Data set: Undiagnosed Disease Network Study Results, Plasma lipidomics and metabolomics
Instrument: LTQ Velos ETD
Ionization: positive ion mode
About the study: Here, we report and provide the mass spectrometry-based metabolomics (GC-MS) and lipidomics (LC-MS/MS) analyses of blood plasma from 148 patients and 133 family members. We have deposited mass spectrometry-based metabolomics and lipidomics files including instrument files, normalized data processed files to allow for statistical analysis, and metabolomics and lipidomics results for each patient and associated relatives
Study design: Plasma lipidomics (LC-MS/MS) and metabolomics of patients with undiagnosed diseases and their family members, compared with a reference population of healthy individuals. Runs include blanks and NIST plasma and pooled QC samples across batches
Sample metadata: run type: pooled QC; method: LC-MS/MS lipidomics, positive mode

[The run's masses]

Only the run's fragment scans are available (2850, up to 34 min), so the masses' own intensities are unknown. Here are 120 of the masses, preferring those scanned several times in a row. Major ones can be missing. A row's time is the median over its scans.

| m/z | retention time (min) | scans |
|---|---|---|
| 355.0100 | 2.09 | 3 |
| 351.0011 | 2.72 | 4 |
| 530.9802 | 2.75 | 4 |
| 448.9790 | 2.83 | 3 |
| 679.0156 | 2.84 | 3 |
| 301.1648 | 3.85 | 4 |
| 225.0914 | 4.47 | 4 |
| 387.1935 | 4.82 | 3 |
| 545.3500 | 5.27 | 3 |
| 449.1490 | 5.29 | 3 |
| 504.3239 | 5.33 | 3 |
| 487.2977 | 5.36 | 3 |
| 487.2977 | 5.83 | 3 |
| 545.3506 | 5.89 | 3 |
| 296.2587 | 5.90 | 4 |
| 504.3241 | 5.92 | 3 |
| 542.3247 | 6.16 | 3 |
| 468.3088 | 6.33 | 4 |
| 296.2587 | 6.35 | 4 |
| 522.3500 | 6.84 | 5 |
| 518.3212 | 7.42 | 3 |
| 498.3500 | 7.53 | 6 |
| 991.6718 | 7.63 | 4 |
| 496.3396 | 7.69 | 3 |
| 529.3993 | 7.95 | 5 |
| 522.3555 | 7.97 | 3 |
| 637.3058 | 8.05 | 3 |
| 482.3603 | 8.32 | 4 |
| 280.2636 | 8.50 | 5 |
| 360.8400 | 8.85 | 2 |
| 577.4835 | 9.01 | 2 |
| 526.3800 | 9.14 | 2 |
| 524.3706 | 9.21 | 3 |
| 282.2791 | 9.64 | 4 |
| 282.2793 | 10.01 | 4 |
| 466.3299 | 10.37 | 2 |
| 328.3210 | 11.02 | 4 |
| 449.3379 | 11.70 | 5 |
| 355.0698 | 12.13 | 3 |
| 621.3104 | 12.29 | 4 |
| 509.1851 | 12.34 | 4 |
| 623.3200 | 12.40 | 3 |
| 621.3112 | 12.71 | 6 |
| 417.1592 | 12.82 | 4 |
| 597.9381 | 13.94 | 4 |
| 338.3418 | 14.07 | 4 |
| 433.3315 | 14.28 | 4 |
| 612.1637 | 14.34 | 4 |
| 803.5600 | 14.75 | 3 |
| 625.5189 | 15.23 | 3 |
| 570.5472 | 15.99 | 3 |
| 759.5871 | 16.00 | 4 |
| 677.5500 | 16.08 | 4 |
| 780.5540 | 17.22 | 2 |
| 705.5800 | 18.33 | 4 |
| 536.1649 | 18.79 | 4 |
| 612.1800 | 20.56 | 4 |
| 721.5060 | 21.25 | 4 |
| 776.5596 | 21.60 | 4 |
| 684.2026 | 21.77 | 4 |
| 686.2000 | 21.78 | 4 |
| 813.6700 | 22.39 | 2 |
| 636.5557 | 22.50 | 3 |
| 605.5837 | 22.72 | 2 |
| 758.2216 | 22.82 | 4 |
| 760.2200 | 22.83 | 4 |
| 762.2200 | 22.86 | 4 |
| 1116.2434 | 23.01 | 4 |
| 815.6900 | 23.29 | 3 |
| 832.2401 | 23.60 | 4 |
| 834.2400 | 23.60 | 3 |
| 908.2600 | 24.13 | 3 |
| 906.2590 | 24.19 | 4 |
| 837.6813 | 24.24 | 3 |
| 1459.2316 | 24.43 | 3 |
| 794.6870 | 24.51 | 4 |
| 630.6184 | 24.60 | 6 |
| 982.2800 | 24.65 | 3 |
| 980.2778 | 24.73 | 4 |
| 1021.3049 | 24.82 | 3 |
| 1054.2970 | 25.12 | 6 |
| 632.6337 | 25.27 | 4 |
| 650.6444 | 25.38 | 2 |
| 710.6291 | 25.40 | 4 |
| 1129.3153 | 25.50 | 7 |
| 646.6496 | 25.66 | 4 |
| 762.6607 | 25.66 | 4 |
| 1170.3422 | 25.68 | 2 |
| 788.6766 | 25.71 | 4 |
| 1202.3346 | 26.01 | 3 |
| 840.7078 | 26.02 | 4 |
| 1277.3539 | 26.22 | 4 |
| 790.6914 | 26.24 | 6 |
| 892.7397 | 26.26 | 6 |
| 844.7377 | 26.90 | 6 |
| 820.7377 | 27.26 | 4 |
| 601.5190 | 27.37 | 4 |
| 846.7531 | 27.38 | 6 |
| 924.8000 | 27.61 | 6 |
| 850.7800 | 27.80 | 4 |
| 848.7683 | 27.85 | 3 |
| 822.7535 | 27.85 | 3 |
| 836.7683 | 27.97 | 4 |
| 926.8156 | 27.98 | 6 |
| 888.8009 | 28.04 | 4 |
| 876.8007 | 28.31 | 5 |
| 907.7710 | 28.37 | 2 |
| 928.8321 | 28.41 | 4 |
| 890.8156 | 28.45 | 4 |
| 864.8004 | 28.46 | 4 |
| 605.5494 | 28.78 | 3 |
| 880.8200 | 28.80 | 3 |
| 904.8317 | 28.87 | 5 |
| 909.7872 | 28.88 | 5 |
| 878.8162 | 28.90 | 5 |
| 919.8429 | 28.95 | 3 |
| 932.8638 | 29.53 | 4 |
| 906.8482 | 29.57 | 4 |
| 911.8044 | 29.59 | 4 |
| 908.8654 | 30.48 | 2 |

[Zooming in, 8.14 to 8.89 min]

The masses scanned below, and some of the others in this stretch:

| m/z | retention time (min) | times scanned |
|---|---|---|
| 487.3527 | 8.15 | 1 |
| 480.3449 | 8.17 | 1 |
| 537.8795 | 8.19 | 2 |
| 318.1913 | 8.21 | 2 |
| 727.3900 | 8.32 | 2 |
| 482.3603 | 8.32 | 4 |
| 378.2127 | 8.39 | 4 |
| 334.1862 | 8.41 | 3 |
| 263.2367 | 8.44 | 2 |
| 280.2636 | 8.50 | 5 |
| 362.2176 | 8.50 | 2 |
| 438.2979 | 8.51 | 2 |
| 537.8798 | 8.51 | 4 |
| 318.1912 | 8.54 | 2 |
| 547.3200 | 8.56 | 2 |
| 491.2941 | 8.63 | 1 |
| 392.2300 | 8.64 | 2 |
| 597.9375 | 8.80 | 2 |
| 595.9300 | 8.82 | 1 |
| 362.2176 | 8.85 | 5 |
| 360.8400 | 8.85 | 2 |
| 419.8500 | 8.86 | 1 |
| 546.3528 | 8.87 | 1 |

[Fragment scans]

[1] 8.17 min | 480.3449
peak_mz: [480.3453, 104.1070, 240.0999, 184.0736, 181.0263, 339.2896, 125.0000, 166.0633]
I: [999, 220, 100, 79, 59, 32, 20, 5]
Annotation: Likely formula C24H50NO6P ([M+H]+, ion C24H51NO6P+). Estimated probability 0.96. Likely class: Glycerophospholipids.
Annotated peaks: 104.1070 C5H14NO+; 125.0000 C2H6O4P+; 181.0263 C5H10O5P+; 184.0736 C5H15NO4P+; 240.0999 C8H19NO5P+; 339.2896 C21H39O3+; 480.3453 C24H51NO6P+ precursor

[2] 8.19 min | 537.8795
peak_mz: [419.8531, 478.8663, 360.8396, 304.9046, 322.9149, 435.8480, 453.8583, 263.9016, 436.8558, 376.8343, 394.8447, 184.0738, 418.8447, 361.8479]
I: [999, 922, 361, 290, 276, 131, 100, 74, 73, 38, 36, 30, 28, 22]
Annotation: Reads as inorganic or metal-containing ion. Estimated probability 0.80.

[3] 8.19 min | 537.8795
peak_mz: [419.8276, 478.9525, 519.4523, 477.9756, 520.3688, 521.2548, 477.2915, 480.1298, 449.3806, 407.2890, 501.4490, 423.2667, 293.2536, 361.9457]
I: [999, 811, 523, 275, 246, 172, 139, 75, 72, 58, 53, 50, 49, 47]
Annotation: Reads as inorganic or metal-containing ion. This scan alone may not settle the call. Estimated probability 0.78.

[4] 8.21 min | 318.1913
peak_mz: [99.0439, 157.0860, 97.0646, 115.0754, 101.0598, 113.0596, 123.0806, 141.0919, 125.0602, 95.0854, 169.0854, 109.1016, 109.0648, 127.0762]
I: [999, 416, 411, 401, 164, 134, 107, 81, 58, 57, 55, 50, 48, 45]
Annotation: Likely formula C15H24O6 ([M+NH4]+, ion C15H28NO6+). Estimated probability 0.88.
Annotated peaks: 95.0854 C7H11+; 97.0646 C6H9O+; 99.0439 C5H7O2+; 101.0598 C5H9O2+; 109.0648 C7H9O+; 109.1016 C8H13+; 113.0596 C6H9O2+; 115.0754 C6H11O2+; 123.0806 C8H11O+; 125.0602 C7H9O2+; 127.0762 C7H11O2+; 141.0919 C8H13O2+; 157.0860 C8H13O3+; 169.0854 C9H13O3+
Possible structures for C15H24O6 [M+NH4]+ (probability): CC=COC1C(C2COC(C)(C)O2)OC2OC(C)(C)OC21, p=11%; not listed, p=89%

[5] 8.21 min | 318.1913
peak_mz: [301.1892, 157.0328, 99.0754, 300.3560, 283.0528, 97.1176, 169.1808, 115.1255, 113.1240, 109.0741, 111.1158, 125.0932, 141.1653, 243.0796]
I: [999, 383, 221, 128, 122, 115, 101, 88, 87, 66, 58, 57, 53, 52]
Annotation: Ion formula C15H28NO6+; adduct and structure open. This scan alone may not settle the call.

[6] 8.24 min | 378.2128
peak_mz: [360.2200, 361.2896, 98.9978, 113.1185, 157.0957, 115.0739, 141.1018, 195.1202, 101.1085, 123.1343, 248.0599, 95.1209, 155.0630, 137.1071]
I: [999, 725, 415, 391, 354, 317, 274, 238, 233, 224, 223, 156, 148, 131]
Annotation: Ion formula probably C17H32NO8+. This scan alone may not settle the call.

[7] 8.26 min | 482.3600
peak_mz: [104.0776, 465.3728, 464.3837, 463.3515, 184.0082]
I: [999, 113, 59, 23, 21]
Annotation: Ion formula C24H53NO6P+; adduct and structure open. This scan alone may not settle the call.

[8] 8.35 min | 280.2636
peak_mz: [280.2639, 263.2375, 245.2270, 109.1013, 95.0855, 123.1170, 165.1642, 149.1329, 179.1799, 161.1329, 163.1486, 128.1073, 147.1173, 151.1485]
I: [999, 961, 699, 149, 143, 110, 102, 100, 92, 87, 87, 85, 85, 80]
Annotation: Ion formula C18H34NO+; adduct and structure open. Estimated probability 1.00.
Annotated peaks: 95.0855 C7H11+; 109.1013 C8H13+; 123.1170 C9H15+; 128.1073 C7H14NO+; 147.1173 C11H15+; 149.1329 C11H17+; 151.1485 C11H19+; 163.1486 C12H19+; 165.1642 C12H21+; 179.1799 C13H23+; 245.2270 C18H29+; 263.2375 C18H31O+; 280.2639 C18H34NO+ precursor

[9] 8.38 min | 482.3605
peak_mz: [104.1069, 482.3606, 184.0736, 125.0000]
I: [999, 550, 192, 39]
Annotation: Likely the lipid LPC O-16:0 (C24H52NO6P, [M+H]+). Estimated probability 0.84.
Annotated peaks: 104.1069 C5H14NO+; 184.0736 C5H15NO4P+; 482.3606 C24H53NO6P+ precursor

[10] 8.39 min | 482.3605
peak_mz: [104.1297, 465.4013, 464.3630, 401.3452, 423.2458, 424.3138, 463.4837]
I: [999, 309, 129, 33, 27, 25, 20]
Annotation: Ion formula C24H53NO6P+; adduct and structure open. This scan alone may not settle the call. Much of the strong signal is not assigned to this ion.

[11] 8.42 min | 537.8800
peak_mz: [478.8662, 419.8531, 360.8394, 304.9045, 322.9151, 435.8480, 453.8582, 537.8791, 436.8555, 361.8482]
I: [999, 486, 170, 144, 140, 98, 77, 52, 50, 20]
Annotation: Reads as inorganic or metal-containing ion. Estimated probability 0.80.

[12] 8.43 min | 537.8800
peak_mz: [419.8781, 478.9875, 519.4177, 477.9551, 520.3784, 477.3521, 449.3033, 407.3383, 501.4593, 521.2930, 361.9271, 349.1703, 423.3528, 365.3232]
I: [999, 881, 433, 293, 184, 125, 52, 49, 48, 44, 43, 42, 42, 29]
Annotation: Reads as inorganic or metal-containing ion. This scan alone may not settle the call. Estimated probability 0.78.

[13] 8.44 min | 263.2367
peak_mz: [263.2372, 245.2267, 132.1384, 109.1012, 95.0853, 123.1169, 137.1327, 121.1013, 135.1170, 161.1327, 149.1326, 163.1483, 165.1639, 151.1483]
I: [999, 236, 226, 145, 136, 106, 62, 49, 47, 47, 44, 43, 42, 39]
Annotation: Ion formula probably C18H31O+. This scan alone may not settle the call. Estimated probability 0.78.
Annotated peaks: 95.0853 C7H11+; 109.1012 C8H13+; 121.1013 C9H13+; 123.1169 C9H15+; 135.1170 C10H15+; 137.1327 C10H17+; 149.1326 C11H17+; 151.1483 C11H19+; 161.1327 C12H17+; 163.1483 C12H19+; 165.1639 C12H21+; 245.2267 C18H29+; 263.2372 C18H31O+ precursor

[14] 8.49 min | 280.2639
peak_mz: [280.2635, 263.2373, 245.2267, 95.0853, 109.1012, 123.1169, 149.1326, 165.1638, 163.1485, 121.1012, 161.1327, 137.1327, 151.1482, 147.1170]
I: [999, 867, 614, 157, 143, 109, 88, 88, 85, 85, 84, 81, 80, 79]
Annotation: Ion formula C18H34NO+; adduct and structure open. Estimated probability 1.00.
Annotated peaks: 95.0853 C7H11+; 109.1012 C8H13+; 121.1012 C9H13+; 123.1169 C9H15+; 137.1327 C10H17+; 147.1170 C11H15+; 149.1326 C11H17+; 151.1482 C11H19+; 163.1485 C12H19+; 165.1638 C12H21+; 245.2267 C18H29+; 263.2373 C18H31O+; 280.2635 C18H34NO+ precursor

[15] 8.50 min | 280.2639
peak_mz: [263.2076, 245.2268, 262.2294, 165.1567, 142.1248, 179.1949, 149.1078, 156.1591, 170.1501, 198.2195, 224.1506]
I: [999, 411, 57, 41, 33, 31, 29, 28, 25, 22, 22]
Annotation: Ion formula C18H34NO+; adduct and structure open. This scan alone may not settle the call. Much of the strong signal is not assigned to this ion.

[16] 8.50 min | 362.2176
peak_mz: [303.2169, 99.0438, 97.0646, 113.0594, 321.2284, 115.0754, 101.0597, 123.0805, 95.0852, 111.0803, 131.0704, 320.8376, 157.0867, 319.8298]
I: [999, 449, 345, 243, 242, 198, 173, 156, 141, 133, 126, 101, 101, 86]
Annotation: Likely formula C17H28O7 ([M+NH4]+, ion C17H32NO7+). This scan alone may not settle the call. Estimated probability 0.74.
Annotated peaks: 95.0852 C7H11+; 97.0646 C6H9O+; 99.0438 C5H7O2+; 101.0597 C5H9O2+; 111.0803 C7H11O+; 113.0594 C6H9O2+; 115.0754 C6H11O2+; 123.0805 C8H11O+; 131.0704 C6H11O3+; 157.0867 C8H13O3+; 303.2169 C16H31O5+

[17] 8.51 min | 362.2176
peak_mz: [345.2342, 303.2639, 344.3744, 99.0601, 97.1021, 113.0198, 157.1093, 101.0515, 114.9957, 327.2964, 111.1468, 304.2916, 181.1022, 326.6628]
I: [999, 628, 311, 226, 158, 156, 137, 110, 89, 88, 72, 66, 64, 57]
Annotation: Ion formula probably C17H32NO7+. This scan alone may not settle the call.

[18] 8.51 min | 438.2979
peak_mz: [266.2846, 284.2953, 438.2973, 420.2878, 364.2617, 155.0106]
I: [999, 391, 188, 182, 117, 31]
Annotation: LPE O-16:1, C21H44NO6P, [M+H]+ (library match). (ether lysophosphatidylethanolamine).
Annotated peaks: 155.0106 C3H8O5P+; 266.2846 C18H36N+; 284.2953 C18H38NO+; 364.2617 C18H39NO4P+; 420.2878 C21H43NO5P+; 438.2973 C21H45NO6P+ precursor

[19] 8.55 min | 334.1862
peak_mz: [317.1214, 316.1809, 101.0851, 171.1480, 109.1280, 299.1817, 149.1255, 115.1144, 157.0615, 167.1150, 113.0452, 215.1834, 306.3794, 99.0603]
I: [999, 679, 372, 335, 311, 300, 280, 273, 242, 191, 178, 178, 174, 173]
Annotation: Ion formula probably C15H28NO7+. This scan alone may not settle the call.

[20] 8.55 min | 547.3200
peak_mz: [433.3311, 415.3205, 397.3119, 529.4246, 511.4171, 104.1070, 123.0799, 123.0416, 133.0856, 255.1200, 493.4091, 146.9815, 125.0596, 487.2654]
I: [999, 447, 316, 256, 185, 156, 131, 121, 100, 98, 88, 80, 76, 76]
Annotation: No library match. No formula scored well. Small ions: 125.0596 C7H9O2+, 104.1070 C5H14NO+. Commonly read as 104.1070 (choline), though other structures fit.

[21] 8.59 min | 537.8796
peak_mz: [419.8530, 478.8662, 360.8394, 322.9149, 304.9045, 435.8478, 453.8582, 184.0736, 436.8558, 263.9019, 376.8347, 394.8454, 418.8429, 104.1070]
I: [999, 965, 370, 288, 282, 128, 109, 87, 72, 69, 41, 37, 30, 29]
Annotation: Reads as inorganic or metal-containing ion. Estimated probability 0.80.

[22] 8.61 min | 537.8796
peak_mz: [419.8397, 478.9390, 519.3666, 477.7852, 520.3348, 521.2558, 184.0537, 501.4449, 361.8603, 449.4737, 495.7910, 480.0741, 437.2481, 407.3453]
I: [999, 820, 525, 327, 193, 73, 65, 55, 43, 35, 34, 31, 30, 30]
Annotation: Reads as inorganic or metal-containing ion. This scan alone may not settle the call. Estimated probability 0.78.

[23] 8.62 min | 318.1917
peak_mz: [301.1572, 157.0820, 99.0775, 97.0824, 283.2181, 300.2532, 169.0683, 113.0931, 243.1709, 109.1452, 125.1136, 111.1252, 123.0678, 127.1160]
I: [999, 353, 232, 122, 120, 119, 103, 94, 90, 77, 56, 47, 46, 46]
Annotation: Ion formula probably C15H28NO6+. This scan alone may not settle the call. Much of the strong signal is not assigned to this ion.

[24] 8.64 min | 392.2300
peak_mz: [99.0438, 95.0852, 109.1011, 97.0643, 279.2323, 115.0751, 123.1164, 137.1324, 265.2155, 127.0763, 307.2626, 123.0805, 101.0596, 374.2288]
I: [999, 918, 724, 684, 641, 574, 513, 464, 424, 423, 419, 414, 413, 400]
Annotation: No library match. No formula scored well. Small ions: 137.1324 C10H17+, 123.1164 C9H15+, 123.0805 C8H11O+, 109.1011 C8H13+, 101.0596 C5H9O2+, 95.0852 C7H11+.

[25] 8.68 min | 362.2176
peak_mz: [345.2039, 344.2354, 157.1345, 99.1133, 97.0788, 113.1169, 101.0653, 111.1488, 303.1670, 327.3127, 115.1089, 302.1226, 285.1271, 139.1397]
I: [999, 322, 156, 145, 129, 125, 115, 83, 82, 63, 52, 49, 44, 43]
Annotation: Ion formula probably C17H32NO7+. This scan alone may not settle the call.

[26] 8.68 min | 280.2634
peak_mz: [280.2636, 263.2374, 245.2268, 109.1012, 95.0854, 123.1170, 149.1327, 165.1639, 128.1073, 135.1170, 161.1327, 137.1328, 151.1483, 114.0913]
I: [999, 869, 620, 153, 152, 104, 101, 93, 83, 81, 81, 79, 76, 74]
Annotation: Ion formula C18H34NO+; adduct and structure open. Estimated probability 1.00. Likely class: Fatty Acyls.
Annotated peaks: 95.0854 C7H11+; 109.1012 C8H13+; 114.0913 C6H12NO+; 123.1170 C9H15+; 128.1073 C7H14NO+; 135.1170 C10H15+; 137.1328 C10H17+; 149.1327 C11H17+; 151.1483 C11H19+; 165.1639 C12H21+; 245.2268 C18H29+; 263.2374 C18H31O+; 280.2636 C18H34NO+ precursor

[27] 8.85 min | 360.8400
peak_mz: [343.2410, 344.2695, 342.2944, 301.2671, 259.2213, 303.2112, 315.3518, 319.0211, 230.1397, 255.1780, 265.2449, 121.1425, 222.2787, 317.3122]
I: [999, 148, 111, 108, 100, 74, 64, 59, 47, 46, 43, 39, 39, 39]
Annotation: Reads as inorganic or metal-containing ion. This scan alone may not settle the call. Estimated probability 0.78.

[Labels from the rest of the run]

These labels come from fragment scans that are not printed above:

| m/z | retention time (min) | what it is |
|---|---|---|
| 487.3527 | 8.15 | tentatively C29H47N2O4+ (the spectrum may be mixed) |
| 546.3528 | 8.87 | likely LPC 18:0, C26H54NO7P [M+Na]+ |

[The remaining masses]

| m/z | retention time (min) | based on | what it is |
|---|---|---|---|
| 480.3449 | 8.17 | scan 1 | probably C24H50NO6P [M+H]+ |
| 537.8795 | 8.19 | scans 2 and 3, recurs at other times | probably an inorganic or metal-containing ion (perhaps background, or a peak's tail) |
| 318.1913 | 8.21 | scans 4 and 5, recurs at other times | probably C15H24O6 [M+NH4]+ (perhaps background, or a peak's tail) |
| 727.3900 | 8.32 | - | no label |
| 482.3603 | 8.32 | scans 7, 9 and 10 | likely LPC O-16:0, C24H52NO6P [M+H]+ |
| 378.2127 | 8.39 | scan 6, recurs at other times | tentatively C17H32NO8+ (perhaps background, or a peak's tail) |
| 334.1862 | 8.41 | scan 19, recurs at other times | tentatively C15H28NO7+ (perhaps background, or a peak's tail) |
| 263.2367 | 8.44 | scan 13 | tentatively C18H31O+ |
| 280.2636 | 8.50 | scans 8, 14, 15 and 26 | C18H34NO+ |
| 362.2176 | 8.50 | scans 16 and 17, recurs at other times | probably C17H28O7 [M+NH4]+ (perhaps background, or a peak's tail) |
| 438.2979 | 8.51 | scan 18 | putatively LPE O-16:1, C21H44NO6P [M+H]+ |
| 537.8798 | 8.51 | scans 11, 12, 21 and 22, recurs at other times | probably an inorganic or metal-containing ion (perhaps background, or a peak's tail) |
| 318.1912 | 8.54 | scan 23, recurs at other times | tentatively C15H28NO6+ (the spectrum may be mixed) (perhaps background, or a peak's tail) |
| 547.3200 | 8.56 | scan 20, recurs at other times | no label (perhaps background, or a peak's tail) |
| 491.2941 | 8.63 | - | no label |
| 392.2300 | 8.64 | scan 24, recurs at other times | no label (perhaps background, or a peak's tail) |
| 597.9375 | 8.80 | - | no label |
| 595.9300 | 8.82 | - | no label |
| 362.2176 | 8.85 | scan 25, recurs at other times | tentatively C17H32NO7+ (perhaps background, or a peak's tail) |
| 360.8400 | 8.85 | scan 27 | probably an inorganic or metal-containing ion |
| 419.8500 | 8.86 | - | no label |